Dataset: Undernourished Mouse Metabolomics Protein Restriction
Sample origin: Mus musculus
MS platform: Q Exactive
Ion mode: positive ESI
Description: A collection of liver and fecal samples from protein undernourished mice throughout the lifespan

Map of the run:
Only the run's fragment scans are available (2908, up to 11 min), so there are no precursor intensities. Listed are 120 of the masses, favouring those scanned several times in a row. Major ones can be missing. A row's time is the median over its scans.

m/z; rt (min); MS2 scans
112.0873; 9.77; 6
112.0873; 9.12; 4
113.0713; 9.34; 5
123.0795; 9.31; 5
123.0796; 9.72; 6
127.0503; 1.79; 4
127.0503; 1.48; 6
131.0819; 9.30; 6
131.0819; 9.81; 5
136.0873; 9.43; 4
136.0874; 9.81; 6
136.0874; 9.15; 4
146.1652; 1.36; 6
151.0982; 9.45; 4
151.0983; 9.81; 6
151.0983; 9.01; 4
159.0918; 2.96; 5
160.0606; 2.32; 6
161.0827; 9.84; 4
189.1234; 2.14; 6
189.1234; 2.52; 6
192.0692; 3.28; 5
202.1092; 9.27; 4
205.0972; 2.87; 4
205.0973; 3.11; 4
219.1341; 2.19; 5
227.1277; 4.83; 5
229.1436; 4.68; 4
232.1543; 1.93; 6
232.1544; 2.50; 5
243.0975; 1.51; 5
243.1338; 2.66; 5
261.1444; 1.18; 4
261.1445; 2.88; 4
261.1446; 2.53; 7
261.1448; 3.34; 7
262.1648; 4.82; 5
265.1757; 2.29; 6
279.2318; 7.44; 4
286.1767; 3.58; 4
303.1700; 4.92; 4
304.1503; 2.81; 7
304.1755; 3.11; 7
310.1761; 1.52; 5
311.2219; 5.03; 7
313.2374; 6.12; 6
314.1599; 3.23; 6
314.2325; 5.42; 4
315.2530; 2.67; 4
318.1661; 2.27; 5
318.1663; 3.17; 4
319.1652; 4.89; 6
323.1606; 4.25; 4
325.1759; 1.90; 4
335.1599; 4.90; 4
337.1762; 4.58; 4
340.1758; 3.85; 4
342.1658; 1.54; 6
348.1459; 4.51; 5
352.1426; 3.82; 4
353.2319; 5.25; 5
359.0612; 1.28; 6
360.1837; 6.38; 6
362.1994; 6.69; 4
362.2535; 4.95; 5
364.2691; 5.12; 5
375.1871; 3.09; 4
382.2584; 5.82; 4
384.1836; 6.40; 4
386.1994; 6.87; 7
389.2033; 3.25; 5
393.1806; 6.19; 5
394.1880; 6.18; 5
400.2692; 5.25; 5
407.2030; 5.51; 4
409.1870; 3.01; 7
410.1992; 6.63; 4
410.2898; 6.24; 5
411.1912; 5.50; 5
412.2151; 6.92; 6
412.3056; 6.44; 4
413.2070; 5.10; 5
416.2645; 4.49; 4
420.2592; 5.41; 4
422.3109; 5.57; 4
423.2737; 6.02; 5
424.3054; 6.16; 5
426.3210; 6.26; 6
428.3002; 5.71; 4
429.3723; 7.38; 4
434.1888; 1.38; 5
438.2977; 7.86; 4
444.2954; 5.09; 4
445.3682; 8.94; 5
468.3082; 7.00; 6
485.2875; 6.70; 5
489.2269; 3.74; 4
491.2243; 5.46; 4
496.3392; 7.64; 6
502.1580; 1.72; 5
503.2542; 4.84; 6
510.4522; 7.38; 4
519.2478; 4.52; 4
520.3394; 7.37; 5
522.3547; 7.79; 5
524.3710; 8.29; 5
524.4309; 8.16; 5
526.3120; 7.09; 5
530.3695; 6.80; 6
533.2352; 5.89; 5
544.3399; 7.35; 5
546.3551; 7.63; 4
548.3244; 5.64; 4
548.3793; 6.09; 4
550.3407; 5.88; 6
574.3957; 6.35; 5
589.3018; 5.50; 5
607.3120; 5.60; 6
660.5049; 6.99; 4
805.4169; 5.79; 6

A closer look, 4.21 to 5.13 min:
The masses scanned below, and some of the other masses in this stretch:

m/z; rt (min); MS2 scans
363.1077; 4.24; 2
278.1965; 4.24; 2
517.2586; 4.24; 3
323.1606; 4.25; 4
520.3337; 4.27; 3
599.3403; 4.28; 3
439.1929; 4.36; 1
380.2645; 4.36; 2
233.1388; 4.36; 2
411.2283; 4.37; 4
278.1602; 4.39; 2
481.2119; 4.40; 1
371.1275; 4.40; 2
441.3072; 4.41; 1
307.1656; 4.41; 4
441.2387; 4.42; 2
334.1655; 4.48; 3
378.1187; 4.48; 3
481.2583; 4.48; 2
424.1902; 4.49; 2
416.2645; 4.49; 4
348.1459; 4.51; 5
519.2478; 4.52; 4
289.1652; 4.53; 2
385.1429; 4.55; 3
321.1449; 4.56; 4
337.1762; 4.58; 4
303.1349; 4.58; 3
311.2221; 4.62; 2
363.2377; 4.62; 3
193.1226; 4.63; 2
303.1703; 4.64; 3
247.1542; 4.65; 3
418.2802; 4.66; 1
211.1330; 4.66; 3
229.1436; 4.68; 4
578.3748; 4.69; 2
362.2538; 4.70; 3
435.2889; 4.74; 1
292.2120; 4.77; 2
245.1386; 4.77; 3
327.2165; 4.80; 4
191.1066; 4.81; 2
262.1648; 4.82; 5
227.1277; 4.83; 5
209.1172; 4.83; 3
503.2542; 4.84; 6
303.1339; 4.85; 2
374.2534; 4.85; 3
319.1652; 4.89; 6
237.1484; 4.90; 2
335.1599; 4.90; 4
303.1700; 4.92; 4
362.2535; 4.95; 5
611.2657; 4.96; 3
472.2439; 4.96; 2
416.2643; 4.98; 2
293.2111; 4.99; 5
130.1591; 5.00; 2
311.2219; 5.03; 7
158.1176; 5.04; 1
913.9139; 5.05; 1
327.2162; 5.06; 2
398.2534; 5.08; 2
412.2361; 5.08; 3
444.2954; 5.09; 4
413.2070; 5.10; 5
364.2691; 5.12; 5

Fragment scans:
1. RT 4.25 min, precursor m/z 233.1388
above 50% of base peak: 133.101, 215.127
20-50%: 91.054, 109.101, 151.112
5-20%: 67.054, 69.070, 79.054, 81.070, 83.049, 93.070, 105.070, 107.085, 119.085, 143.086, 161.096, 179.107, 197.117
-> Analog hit: Hydroxysebacic acid | O=C(O)CCCCCCC(O)CC(=O)O | [M+H]+ | delta +14.0157 | +CH2. Ion C11H21O5+, neutral C11H20O5. The scaffold is a hypothesis.
Annotated peaks:
- 215.127 C11H19O4+ loss of H2O
- 197.117 C11H17O3+ loss of 2 H2O
- 179.107 C11H15O2+ loss of 3 H2O
- 161.096 C11H13O+
- 151.112 C10H15O+
- 133.101 C10H13+
- 119.085 C9H11+
- 109.101 C8H13+ loss of C3H8O5
- 107.085 C8H11+
- 105.070 C8H9+
- 93.070 C7H9+
- 91.054 C7H7+
- 83.049 C5H7O+ loss of C6H14O4
- 81.070 C6H9+ loss of C5H12O5
- 79.054 C6H7+
- 67.054 C5H7+ loss of C6H14O5

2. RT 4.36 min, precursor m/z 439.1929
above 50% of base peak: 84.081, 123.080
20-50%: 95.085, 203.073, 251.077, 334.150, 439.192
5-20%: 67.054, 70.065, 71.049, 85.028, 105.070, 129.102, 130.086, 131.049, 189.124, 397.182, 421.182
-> Candidate ion formulas, none certain: C17H31N2O11+, score 0.71. Top candidate: [M+H]+ of C17H30N2O11. If C17H31N2O11+: assigned ions: 421.182 C17H29N2O10+, 397.182 C15H29N2O10+, 334.150 C14H24NO8+, 251.077 C9H15O8+, 189.124 C8H17N2O3+, 131.049 C9H7O+, 130.086 C6H12NO2+, 129.102 C6H13N2O+, 123.080 C8H11O+, 105.070 C8H9+, 95.085 C7H11+, 85.028 C4H5O2+, 84.081 C5H10N+, 71.049 C4H7O+, 70.065 C4H8N+, 67.054 C5H7+.

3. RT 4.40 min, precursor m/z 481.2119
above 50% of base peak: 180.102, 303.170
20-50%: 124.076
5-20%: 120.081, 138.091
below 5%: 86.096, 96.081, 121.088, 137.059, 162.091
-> Small ions: 138.091 C8H12NO+, 124.076 C7H10NO+, 120.081 C8H10N+. Candidate ion formulas, none certain: C30H29N2O4+, score 0.50.

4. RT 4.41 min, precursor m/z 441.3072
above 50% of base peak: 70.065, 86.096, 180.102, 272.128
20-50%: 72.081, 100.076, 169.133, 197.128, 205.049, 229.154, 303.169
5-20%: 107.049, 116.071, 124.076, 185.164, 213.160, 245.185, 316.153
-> Ion C22H41N4O5+, likely [M+H]+ of C22H40N4O5; structure open. Estimated probability 0.92. Likely class: Polypeptides. A better scan would help confirm this.
Annotated peaks:
- 245.185 C12H25N2O3+ loss of C10H16N2O2
- 229.154 C11H21N2O3+
- 213.160 C11H21N2O2+
- 205.049 C11H9O4+
- 197.128 C10H17N2O2+
- 185.164 C10H21N2O+
- 180.102 C10H14NO2+
- 169.133 C9H17N2O+
- 124.076 C7H10NO+
- 116.071 C5H10NO2+
- 107.049 C7H7O+
- 100.076 C5H10NO+
- 86.096 C5H12N+
- 72.081 C4H10N+
- 70.065 C4H8N+

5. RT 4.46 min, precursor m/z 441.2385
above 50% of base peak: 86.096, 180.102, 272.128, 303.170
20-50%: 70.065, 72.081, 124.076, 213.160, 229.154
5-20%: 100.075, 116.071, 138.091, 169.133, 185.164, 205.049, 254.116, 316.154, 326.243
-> Candidate ion formulas, none certain: C25H33N2O5+, score 0.68. If C25H33N2O5+: fragments: 316.154 C18H22NO4+, 303.170 C17H23N2O3+, 272.128 C16H18NO3+, 254.116 C16H16NO2+, 229.154 C11H21N2O3+, 213.160 C11H21N2O2+, 205.049 C11H9O4+, 185.164 C10H21N2O+, 180.102 C10H14NO2+, 169.133 C9H17N2O+, 138.091 C8H12NO+, 124.076 C7H10NO+, 116.071 C5H10NO2+, 100.075 C5H10NO+, 86.096 C5H12N+, 72.081 C4H10N+, 70.065 C4H8N+.

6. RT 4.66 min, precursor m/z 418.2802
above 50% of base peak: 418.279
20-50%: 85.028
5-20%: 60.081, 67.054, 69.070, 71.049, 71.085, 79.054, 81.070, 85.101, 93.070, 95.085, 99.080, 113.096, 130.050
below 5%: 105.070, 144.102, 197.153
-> A weak lead: CAR 14:1;O3, C21H39NO7, [M+H]+. Estimated probability 0.56.
Annotated peaks:
- 418.279 precursor
- 197.153 C12H21O2+
- 144.102 C7H14NO2+
- 130.050 C5H8NO3+
- 113.096 C7H13O+
- 105.070 C8H9+
- 99.080 C6H11O+
- 95.085 C7H11+
- 93.070 C7H9+
- 85.101 C6H13+
- 85.028 C4H5O2+
- 81.070 C6H9+
- 79.054 C6H7+
- 71.085 C5H11+
- 71.049 C4H7O+
- 69.070 C5H9+
- 67.054 C5H7+
- 60.081 C3H10N+

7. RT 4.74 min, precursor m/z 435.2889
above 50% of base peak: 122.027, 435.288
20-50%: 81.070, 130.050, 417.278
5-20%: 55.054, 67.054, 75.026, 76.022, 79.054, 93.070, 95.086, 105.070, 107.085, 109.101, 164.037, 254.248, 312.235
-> Precursor loses H2O to 417.278. Small ions: 130.050 C5H8NO3+, 109.101 C8H13+, 107.085 C8H11+, 105.070 C8H9+, 95.086 C7H11+, 93.070 C7H9+, 81.070 C6H9+, 79.054 C6H7+, 67.054 C5H7+, 55.054 C4H7+. Candidate ion formulas, none certain: C21H43N2O5S+, score 0.35.

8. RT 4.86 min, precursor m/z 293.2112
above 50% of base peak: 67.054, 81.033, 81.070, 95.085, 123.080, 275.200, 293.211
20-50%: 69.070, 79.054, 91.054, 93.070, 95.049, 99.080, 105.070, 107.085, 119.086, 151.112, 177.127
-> Ion formula C18H29O3+; adduct and structure open. Estimated probability 1.00. Likely class: Fatty Acyls. May be an in-source fragment.
Annotated peaks:
- 293.211 precursor
- 275.200 C18H27O2+ loss of H2O
- 177.127 C12H17O+ loss of C6H12O2
- 151.112 C10H15O+ loss of C8H14O2
- 123.080 C8H11O+ loss of C10H18O2
- 119.086 C9H11+ loss of C9H18O3
- 107.085 C8H11+ loss of C10H18O3
- 105.070 C8H9+ loss of C10H20O3
- 99.080 C6H11O+ loss of C12H18O2
- 95.085 C7H11+ loss of C11H18O3
- 95.049 C6H7O+ loss of C12H22O2
- 93.070 C7H9+
- 91.054 C7H7+
- 81.070 C6H9+
- 81.033 C5H5O+
- 79.054 C6H7+
- 69.070 C5H9+
- 67.054 C5H7+

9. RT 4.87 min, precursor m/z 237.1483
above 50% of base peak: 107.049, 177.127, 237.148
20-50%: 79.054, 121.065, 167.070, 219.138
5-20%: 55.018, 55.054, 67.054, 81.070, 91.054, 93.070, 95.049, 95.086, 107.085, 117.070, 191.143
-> Level 3: related to the [M+H-H2O]+ ion of Dihydrojasmonic Acid, CCCCCC1C(=O)CCC1CC(=O)O, with +C2H2O (+42.0106 Da). That gives C14H21O3+. The formula is firmer than the structure.
Annotated peaks:
- 237.148 precursor
- 219.138 C14H19O2+ loss of H2O
- 191.143 C13H19O+ loss of CH2O2
- 177.127 C12H17O+ loss of C2H4O2
- 167.070 C9H11O3+ loss of C5H10
- 121.065 C8H9O+ loss of C6H12O2
- 117.070 C9H9+ loss of C5H12O3
- 107.085 C8H11+ loss of C6H10O3
- 107.049 C7H7O+ loss of C7H14O2
- 95.086 C7H11+ loss of C7H10O3
- 95.049 C6H7O+ loss of C8H14O2
- 93.070 C7H9+ loss of C7H12O3
- 91.054 C7H7+ loss of C7H14O3
- 81.070 C6H9+ loss of C8H12O3
- 79.054 C6H7+ loss of C8H14O3
- 67.054 C5H7+ loss of C9H14O3
- 55.054 C4H7+ loss of C10H14O3

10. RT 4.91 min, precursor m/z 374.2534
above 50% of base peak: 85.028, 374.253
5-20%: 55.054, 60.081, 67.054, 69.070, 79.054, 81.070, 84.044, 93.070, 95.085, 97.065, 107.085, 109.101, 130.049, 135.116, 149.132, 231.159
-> [M+H]+ of CAR 12:1;O2, C19H35NO6 (rule-based lipid annotation).
Annotated peaks:
- 374.253 precursor
- 231.159 C12H23O4+ loss of C7H13NO2
- 149.132 C11H17+
- 135.116 C10H15+
- 130.049 C5H8NO3+
- 109.101 C8H13+
- 107.085 C8H11+
- 97.065 C6H9O+
- 95.085 C7H11+
- 93.070 C7H9+
- 85.028 C4H5O2+
- 84.044 C4H6NO+
- 81.070 C6H9+
- 79.054 C6H7+
- 69.070 C5H9+
- 67.054 C5H7+
- 60.081 C3H10N+
- 55.054 C4H7+

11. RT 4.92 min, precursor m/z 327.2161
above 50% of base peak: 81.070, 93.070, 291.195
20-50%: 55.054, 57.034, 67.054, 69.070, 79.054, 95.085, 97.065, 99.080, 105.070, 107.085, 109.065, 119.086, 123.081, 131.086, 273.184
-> Ion formula C18H31O5+; adduct and structure open. Estimated probability 1.00.
Annotated peaks:
- 291.195 C18H27O3+ loss of 2 H2O
- 273.184 C18H25O2+ loss of 3 H2O
- 131.086 C10H11+
- 123.081 C8H11O+
- 119.086 C9H11+
- 109.065 C7H9O+
- 107.085 C8H11+
- 105.070 C8H9+
- 99.080 C6H11O+
- 97.065 C6H9O+
- 95.085 C7H11+
- 93.070 C7H9+
- 81.070 C6H9+
- 79.054 C6H7+
- 69.070 C5H9+
- 67.054 C5H7+
- 57.034 C3H5O+
- 55.054 C4H7+

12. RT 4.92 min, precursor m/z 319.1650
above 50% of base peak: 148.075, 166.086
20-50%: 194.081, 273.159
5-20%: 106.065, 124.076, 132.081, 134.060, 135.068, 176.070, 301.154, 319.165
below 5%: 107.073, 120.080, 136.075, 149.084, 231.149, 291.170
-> Ion C17H23N2O4+, likely [M+H]+ of C17H22N2O4; structure open. Estimated probability 0.86.
Annotated peaks:
- 319.165 precursor
- 301.154 C17H21N2O3+ loss of H2O
- 291.170 C16H23N2O3+ loss of CO
- 273.159 C16H21N2O2+ loss of CH2O2
- 194.081 C10H12NO3+ loss of C7H11NO
- 176.070 C10H10NO2+ loss of C7H13NO2
- 166.086 C9H12NO2+ loss of C8H11NO2
- 148.075 C9H10NO+ loss of C8H13NO3
- 134.060 C8H8NO+ loss of C9H15NO3
- 132.081 C9H10N+ loss of C8H13NO4
- 124.076 C7H10NO+ loss of C10H13NO3
- 106.065 C7H8N+

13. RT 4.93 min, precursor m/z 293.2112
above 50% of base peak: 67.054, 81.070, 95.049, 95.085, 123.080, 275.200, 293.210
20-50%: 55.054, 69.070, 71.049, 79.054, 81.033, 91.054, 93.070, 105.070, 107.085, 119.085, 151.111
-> Ion formula C18H29O3+; adduct and structure open. Estimated probability 1.00. Likely class: Fatty Acyls. May be an in-source fragment.
Annotated peaks:
- 293.210 precursor
- 275.200 C18H27O2+ loss of H2O
- 151.111 C10H15O+ loss of C8H14O2
- 123.080 C8H11O+ loss of C10H18O2
- 119.085 C9H11+ loss of C9H18O3
- 107.085 C8H11+ loss of C10H18O3
- 105.070 C8H9+ loss of C10H20O3
- 95.085 C7H11+ loss of C11H18O3
- 95.049 C6H7O+ loss of C12H22O2
- 93.070 C7H9+
- 91.054 C7H7+
- 81.070 C6H9+
- 81.033 C5H5O+
- 79.054 C6H7+
- 71.049 C4H7O+
- 69.070 C5H9+
- 67.054 C5H7+
- 55.054 C4H7+

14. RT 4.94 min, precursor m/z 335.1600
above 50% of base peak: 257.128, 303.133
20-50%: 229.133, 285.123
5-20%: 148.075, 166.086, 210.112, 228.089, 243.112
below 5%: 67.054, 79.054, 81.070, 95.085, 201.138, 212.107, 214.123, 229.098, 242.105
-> Ion C17H23N2O5+, likely [M+H]+ of C17H22N2O5; structure open. Estimated probability 0.96.
Annotated peaks:
- 303.133 C16H19N2O4+ loss of CH4O
- 285.123 C16H17N2O3+
- 257.128 C15H17N2O2+ loss of C2H6O3
- 243.112 C14H15N2O2+ loss of C3H8O3
- 229.133 C14H17N2O+ loss of C3H6O4
- 212.107 C14H14NO+ loss of C3H9NO4
- 210.112 C11H16NO3+ loss of C6H7NO2
- 201.138 C13H17N2+ loss of C4H6O5
- 166.086 C9H12NO2+ loss of C8H11NO3
- 148.075 C9H10NO+ loss of C8H13NO4
- 81.070 C6H9+
- 67.054 C5H7+

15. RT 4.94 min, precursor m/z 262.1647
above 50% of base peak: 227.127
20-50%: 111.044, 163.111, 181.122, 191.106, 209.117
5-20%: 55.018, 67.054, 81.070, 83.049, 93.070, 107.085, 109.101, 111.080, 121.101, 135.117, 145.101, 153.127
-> Ion C12H24NO5+, likely [M+NH4]+ of C12H20O5; structure open. Estimated probability 0.97.
Annotated peaks:
- 227.127 C12H19O4+ loss of H2O + NH3
- 209.117 C12H17O3+ loss of 2 H2O + NH3
- 191.106 C12H15O2+
- 181.122 C11H17O2+
- 163.111 C11H15O+
- 153.127 C10H17O+ loss of C2H7NO4
- 145.101 C11H13+
- 135.117 C10H15+
- 121.101 C9H13+
- 111.080 C7H11O+ loss of C5H13NO4
- 111.044 C6H7O2+
- 109.101 C8H13+ loss of C4H11NO5
- 107.085 C8H11+
- 93.070 C7H9+
- 83.049 C5H7O+ loss of C7H17NO4
- 81.070 C6H9+ loss of C6H15NO5
- 67.054 C5H7+ loss of C7H17NO5
- 55.018 C3H3O+

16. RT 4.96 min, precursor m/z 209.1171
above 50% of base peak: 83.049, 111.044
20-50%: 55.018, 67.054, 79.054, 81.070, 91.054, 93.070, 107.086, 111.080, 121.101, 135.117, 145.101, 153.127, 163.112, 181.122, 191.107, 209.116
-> Comes out with scan 15, and together they fit one molecule, C12H20O5, as [M+NH4]+ there and [M+H-2H2O]+ here. That would make the ion C12H17O3+.
Annotated peaks:
- 209.116 precursor
- 191.107 C12H15O2+ loss of H2O
- 181.122 C11H17O2+ loss of CO
- 163.112 C11H15O+ loss of CH2O2
- 153.127 C10H17O+ loss of C2O2
- 145.101 C11H13+ loss of CH2O2 + H2O
- 135.117 C10H15+ loss of C2H2O3
- 121.101 C9H13+ loss of C3H4O3
- 111.080 C7H11O+ loss of C5H6O2
- 111.044 C6H7O2+ loss of C6H10O
- 107.086 C8H11+ loss of C4H6O3
- 93.070 C7H9+ loss of C5H8O3
- 91.054 C7H7+ loss of C5H10O3
- 83.049 C5H7O+ loss of C7H10O2
- 81.070 C6H9+ loss of C6H8O3
- 79.054 C6H7+ loss of C6H10O3
- 67.054 C5H7+ loss of C7H10O3
- 55.018 C3H3O+ loss of C9H14O2

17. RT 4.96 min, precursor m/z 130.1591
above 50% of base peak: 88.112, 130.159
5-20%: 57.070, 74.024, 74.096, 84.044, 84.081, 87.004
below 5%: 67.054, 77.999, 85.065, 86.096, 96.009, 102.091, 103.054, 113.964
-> Ion formula C8H20N+; adduct and structure open. Estimated probability 1.00. Likely class: Organonitrogen compounds.
Annotated peaks:
- 130.159 precursor
- 88.112 C5H14N+ loss of C3H6
- 74.096 C4H12N+ loss of C4H8
- 57.070 C4H9+ loss of C4H11N

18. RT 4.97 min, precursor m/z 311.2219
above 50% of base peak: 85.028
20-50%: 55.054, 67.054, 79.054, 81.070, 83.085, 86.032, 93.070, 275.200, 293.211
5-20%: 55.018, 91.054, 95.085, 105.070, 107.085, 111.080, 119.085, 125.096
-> Ion formula C18H31O4+; adduct and structure open. May be an in-source fragment. Estimated probability 1.00.
Annotated peaks:
- 293.211 C18H29O3+ loss of H2O
- 275.200 C18H27O2+ loss of 2 H2O
- 125.096 C8H13O+ loss of C10H18O3
- 119.085 C9H11+ loss of C9H20O4
- 111.080 C7H11O+
- 107.085 C8H11+
- 105.070 C8H9+
- 95.085 C7H11+
- 93.070 C7H9+
- 91.054 C7H7+
- 85.028 C4H5O2+
- 83.085 C6H11+
- 81.070 C6H9+
- 79.054 C6H7+
- 67.054 C5H7+
- 55.054 C4H7+
- 55.018 C3H3O+

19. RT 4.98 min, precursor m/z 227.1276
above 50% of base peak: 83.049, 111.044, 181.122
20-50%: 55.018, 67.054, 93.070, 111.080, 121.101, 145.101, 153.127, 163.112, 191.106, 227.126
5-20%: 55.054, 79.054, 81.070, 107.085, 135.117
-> Elutes with scan 15, and the two masses fit one molecule, C12H20O5, as [M+NH4]+ there and [M+H-H2O]+ here. The ion is then C12H19O4+.
Annotated peaks:
- 227.126 precursor
- 191.106 C12H15O2+ loss of 2 H2O
- 181.122 C11H17O2+ loss of CH2O2
- 163.112 C11H15O+ loss of CH2O2 + H2O
- 153.127 C10H17O+ loss of C2H2O3
- 145.101 C11H13+
- 135.117 C10H15+ loss of C2H4O4
- 121.101 C9H13+ loss of C3H6O4
- 111.080 C7H11O+ loss of C5H8O3
- 111.044 C6H7O2+ loss of C6H12O2
- 107.085 C8H11+ loss of C4H8O4
- 93.070 C7H9+ loss of C5H10O4
- 83.049 C5H7O+ loss of C7H12O3
- 81.070 C6H9+ loss of C6H10O4
- 79.054 C6H7+ loss of C6H12O4
- 67.054 C5H7+ loss of C7H12O4
- 55.054 C4H7+ loss of C8H12O4
- 55.018 C3H3O+ loss of C9H16O3

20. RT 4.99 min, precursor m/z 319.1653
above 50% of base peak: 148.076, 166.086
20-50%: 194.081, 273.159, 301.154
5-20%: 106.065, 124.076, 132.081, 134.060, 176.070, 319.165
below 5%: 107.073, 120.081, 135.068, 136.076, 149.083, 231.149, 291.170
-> Ion C17H23N2O4+, likely [M+H]+ of C17H22N2O4; structure open. Estimated probability 0.86.
Annotated peaks:
- 319.165 precursor
- 301.154 C17H21N2O3+ loss of H2O
- 273.159 C16H21N2O2+ loss of CH2O2
- 194.081 C10H12NO3+ loss of C7H11NO
- 176.070 C10H10NO2+ loss of C7H13NO2
- 166.086 C9H12NO2+ loss of C8H11NO2
- 148.076 C9H10NO+ loss of C8H13NO3
- 134.060 C8H8NO+ loss of C9H15NO3
- 132.081 C9H10N+ loss of C8H13NO4
- 124.076 C7H10NO+ loss of C10H13NO3
- 106.065 C7H8N+

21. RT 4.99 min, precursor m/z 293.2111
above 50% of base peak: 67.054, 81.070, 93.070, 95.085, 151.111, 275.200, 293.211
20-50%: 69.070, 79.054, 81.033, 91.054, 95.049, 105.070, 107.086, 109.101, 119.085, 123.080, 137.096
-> Ion formula C18H29O3+; adduct and structure open. Estimated probability 1.00. Likely class: Fatty Acyls.
Annotated peaks:
- 293.211 precursor
- 275.200 C18H27O2+ loss of H2O
- 151.111 C10H15O+ loss of C8H14O2
- 137.096 C9H13O+ loss of C9H16O2
- 123.080 C8H11O+ loss of C10H18O2
- 119.085 C9H11+ loss of C9H18O3
- 109.101 C8H13+ loss of C10H16O3
- 107.086 C8H11+ loss of C10H18O3
- 105.070 C8H9+ loss of C10H20O3
- 95.085 C7H11+ loss of C11H18O3
- 95.049 C6H7O+ loss of C12H22O2
- 93.070 C7H9+
- 91.054 C7H7+
- 81.070 C6H9+
- 81.033 C5H5O+
- 79.054 C6H7+
- 69.070 C5H9+
- 67.054 C5H7+

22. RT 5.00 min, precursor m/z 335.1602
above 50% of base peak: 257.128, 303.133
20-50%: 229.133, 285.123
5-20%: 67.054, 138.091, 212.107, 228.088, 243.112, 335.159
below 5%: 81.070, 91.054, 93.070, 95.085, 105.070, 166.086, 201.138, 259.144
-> Ion C17H23N2O5+, likely [M+H]+ of C17H22N2O5; structure open. Estimated probability 0.96.
Annotated peaks:
- 335.159 precursor
- 303.133 C16H19N2O4+ loss of CH4O
- 285.123 C16H17N2O3+
- 259.144 C15H19N2O2+ loss of C2H4O3
- 257.128 C15H17N2O2+ loss of C2H6O3
- 243.112 C14H15N2O2+ loss of C3H8O3
- 229.133 C14H17N2O+ loss of C3H6O4
- 212.107 C14H14NO+ loss of C3H9NO4
- 201.138 C13H17N2+ loss of C4H6O5
- 166.086 C9H12NO2+ loss of C8H11NO3
- 138.091 C8H12NO+ loss of C9H11NO4
- 105.070 C8H9+
- 95.085 C7H11+
- 93.070 C7H9+
- 81.070 C6H9+
- 67.054 C5H7+

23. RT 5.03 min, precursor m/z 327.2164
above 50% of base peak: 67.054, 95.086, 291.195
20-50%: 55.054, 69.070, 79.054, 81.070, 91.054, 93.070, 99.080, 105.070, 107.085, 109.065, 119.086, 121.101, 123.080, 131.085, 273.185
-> Ion formula C18H31O5+; adduct and structure open. Estimated probability 1.00.
Annotated peaks:
- 291.195 C18H27O3+ loss of 2 H2O
- 273.185 C18H25O2+ loss of 3 H2O
- 131.085 C10H11+
- 123.080 C8H11O+
- 121.101 C9H13+
- 119.086 C9H11+
- 109.065 C7H9O+
- 107.085 C8H11+
- 105.070 C8H9+
- 99.080 C6H11O+
- 95.086 C7H11+
- 93.070 C7H9+
- 91.054 C7H7+
- 81.070 C6H9+
- 79.054 C6H7+
- 69.070 C5H9+
- 67.054 C5H7+
- 55.054 C4H7+

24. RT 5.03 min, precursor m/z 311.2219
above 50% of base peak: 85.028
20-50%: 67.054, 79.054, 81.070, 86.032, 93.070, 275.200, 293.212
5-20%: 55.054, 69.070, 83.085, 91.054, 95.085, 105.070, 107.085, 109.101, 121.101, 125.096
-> Ion formula C18H31O4+; adduct and structure open. Estimated probability 1.00.
Annotated peaks:
- 293.212 C18H29O3+ loss of H2O
- 275.200 C18H27O2+ loss of 2 H2O
- 125.096 C8H13O+ loss of C10H18O3
- 121.101 C9H13+ loss of C9H18O4
- 109.101 C8H13+
- 107.085 C8H11+
- 105.070 C8H9+
- 95.085 C7H11+
- 93.070 C7H9+
- 91.054 C7H7+
- 85.028 C4H5O2+
- 83.085 C6H11+
- 81.070 C6H9+
- 79.054 C6H7+
- 69.070 C5H9+
- 67.054 C5H7+
- 55.054 C4H7+

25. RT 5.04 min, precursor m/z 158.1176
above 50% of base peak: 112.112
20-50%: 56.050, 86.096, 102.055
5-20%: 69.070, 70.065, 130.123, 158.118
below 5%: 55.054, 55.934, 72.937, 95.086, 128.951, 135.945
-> Ion C8H16NO2+, likely [M+H]+ of C8H15NO2; structure open. Estimated probability 0.87.
Ranked candidates for C8H15NO2 [M+H]+:
- 2-(ethenylamino)-4-methylpentanoic acid, C=CNC(CC(C)C)C(=O)O: 0.13
- 2-methyl-4-(2-methylpropyl)-1,3-oxazolidin-5-one, CC(C)CC1NC(C)OC1=O: 0.04
- not listed: 0.83
Annotated peaks:
- 158.118 precursor
- 130.123 C7H16NO+ loss of CO
- 112.112 C7H14N+ loss of CH2O2
- 102.055 C4H8NO2+ loss of C4H8
- 86.096 C5H12N+ loss of C3H4O2
- 70.065 C4H8N+ loss of C4H8O2
- 69.070 C5H9+ loss of C3H7NO2
- 56.050 C3H6N+ loss of C5H10O2

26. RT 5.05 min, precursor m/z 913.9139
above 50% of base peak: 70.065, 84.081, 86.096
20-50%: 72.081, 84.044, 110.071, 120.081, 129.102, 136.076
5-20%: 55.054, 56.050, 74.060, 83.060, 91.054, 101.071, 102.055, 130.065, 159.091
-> Small ions: 159.091 C10H11N2+, 136.076 C8H10NO+, 130.065 C9H8N+, 129.102 C6H13N2O+, 120.081 C8H10N+, 110.071 C5H8N3+, 102.055 C4H8NO2+, 101.071 C4H9N2O+, 91.054 C7H7+, 86.096 C5H12N+, 84.081 C5H10N+, 84.044 C4H6NO+, 83.060 C4H7N2+, 74.060 C3H8NO+, 72.081 C4H10N+, 70.065 C4H8N+, 56.050 C3H6N+, 55.054 C4H7+. Often a marker: 136.076 (tyrosine immonium), 120.081 (phenylalanine immonium), 110.071 (histidine immonium); isomers are possible.

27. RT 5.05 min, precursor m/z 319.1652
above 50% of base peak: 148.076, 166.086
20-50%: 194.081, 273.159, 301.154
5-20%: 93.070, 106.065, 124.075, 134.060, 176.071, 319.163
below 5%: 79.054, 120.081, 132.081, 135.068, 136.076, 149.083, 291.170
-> Ion C17H23N2O4+, likely [M+H]+ of C17H22N2O4; structure open. Estimated probability 0.85.
Annotated peaks:
- 319.163 precursor
- 301.154 C17H21N2O3+ loss of H2O
- 273.159 C16H21N2O2+ loss of CH2O2
- 194.081 C10H12NO3+ loss of C7H11NO
- 176.071 C10H10NO2+ loss of C7H13NO2
- 166.086 C9H12NO2+ loss of C8H11NO2
- 148.076 C9H10NO+ loss of C8H13NO3
- 134.060 C8H8NO+ loss of C9H15NO3
- 132.081 C9H10N+ loss of C8H13NO4
- 124.075 C7H10NO+ loss of C10H13NO3
- 106.065 C7H8N+
- 93.070 C7H9+

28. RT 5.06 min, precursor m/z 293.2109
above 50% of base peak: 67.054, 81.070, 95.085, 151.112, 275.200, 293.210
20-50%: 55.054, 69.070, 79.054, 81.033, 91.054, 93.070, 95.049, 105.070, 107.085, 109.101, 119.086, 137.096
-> Ion formula C18H29O3+; adduct and structure open. Estimated probability 1.00. Likely class: Fatty Acyls.
Annotated peaks:
- 293.210 precursor
- 275.200 C18H27O2+ loss of H2O
- 151.112 C10H15O+ loss of C8H14O2
- 137.096 C9H13O+ loss of C9H16O2
- 119.086 C9H11+ loss of C9H18O3
- 109.101 C8H13+ loss of C10H16O3
- 107.085 C8H11+ loss of C10H18O3
- 105.070 C8H9+ loss of C10H20O3
- 95.085 C7H11+ loss of C11H18O3
- 95.049 C6H7O+ loss of C12H22O2
- 93.070 C7H9+
- 91.054 C7H7+
- 81.070 C6H9+
- 81.033 C5H5O+
- 79.054 C6H7+
- 69.070 C5H9+
- 67.054 C5H7+
- 55.054 C4H7+

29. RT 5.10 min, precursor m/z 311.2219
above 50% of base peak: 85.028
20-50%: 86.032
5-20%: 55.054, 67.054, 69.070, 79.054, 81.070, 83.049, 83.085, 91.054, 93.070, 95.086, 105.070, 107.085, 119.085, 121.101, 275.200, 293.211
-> Ion formula C18H31O4+; adduct and structure open. Estimated probability 1.00.
Annotated peaks:
- 293.211 C18H29O3+ loss of H2O
- 275.200 C18H27O2+ loss of 2 H2O
- 121.101 C9H13+ loss of C9H18O4
- 119.085 C9H11+ loss of C9H20O4
- 107.085 C8H11+
- 105.070 C8H9+
- 95.086 C7H11+
- 93.070 C7H9+
- 91.054 C7H7+
- 85.028 C4H5O2+
- 83.085 C6H11+
- 83.049 C5H7O+
- 81.070 C6H9+
- 79.054 C6H7+
- 69.070 C5H9+
- 67.054 C5H7+
- 55.054 C4H7+

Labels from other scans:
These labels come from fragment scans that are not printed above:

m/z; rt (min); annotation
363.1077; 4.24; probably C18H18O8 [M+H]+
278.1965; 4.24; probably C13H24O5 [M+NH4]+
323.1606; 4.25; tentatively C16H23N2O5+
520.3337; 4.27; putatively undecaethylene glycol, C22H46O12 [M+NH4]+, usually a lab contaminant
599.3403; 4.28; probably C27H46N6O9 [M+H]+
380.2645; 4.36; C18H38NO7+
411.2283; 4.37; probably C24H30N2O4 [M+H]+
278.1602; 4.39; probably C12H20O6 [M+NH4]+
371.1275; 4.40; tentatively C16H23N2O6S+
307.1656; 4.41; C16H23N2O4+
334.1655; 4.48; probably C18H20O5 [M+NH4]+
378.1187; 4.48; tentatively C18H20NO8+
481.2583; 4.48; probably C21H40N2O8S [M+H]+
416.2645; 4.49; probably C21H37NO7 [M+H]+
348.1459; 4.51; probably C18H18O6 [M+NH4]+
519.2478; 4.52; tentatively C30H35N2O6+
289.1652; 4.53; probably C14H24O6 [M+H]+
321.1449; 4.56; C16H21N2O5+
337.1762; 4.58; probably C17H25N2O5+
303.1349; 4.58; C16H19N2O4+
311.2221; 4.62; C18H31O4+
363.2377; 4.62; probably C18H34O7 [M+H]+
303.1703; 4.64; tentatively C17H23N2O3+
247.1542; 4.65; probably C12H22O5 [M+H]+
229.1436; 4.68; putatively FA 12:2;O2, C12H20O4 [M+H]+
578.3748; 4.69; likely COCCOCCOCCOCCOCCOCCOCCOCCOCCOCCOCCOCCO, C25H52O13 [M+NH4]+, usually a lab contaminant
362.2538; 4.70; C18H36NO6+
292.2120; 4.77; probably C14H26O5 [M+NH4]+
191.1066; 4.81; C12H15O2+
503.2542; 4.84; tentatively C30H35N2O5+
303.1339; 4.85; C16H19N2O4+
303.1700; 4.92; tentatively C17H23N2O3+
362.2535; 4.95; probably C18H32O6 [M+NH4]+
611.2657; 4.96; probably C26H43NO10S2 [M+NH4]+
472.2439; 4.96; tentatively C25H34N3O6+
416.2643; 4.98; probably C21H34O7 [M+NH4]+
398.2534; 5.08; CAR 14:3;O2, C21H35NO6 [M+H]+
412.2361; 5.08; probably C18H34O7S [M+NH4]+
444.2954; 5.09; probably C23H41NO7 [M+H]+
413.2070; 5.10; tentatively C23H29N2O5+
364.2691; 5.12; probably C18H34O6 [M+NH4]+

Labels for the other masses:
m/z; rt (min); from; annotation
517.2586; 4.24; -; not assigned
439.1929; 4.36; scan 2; not assigned
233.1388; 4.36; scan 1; probably C11H20O5 [M+H]+
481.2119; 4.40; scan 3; not assigned
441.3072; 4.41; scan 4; probably C22H40N4O5 [M+H]+
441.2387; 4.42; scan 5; not assigned
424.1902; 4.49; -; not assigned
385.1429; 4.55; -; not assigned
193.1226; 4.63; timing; probably [M+H-2H2O]+ of the molecule that gives 229.1436 (putatively FA 12:2;O2)
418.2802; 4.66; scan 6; tentatively CAR 14:1;O3, C21H39NO7 [M+H]+
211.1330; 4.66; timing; probably [M+H-H2O]+ of the molecule that gives 229.1436 (putatively FA 12:2;O2)
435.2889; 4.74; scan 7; not assigned
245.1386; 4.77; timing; probably [M+H]+ of the molecule that gives 262.1648 (C12H20O5)
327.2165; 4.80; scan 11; C18H31O5+
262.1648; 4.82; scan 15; probably C12H20O5 [M+NH4]+
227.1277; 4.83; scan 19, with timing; probably [M+H-H2O]+ of the molecule that gives 262.1648 (C12H20O5)
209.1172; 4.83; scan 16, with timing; probably [M+H-2H2O]+ of the molecule that gives 262.1648 (C12H20O5)
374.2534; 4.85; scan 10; CAR 12:1;O2, C19H35NO6 [M+H]+
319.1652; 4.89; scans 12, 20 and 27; probably C17H22N2O4 [M+H]+
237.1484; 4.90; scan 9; C14H21O3+
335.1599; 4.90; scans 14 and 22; probably C17H22N2O5 [M+H]+
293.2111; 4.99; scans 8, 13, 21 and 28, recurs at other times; C18H29O3+ (perhaps background, or a peak's tail)
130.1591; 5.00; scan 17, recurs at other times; C8H20N+ (perhaps background, or a peak's tail)
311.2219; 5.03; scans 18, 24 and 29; C18H31O4+
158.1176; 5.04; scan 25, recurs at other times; probably C8H15NO2 [M+H]+ (perhaps background, or a peak's tail)
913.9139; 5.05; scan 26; not assigned
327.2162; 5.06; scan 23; C18H31O5+

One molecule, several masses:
- At 4.68 min, 3 masses probably come from one molecule, putatively FA 12:2;O2 (C12H20O4): 229.1436 [M+H]+, 211.1330 [M+H-H2O]+ and 193.1226 [M+H-2H2O]+.
- At 4.82 min, 4 masses probably come from one molecule, C12H20O5: 262.1648 [M+NH4]+, 245.1386 [M+H]+, 227.1277 [M+H-H2O]+ and 209.1172 [M+H-2H2O]+.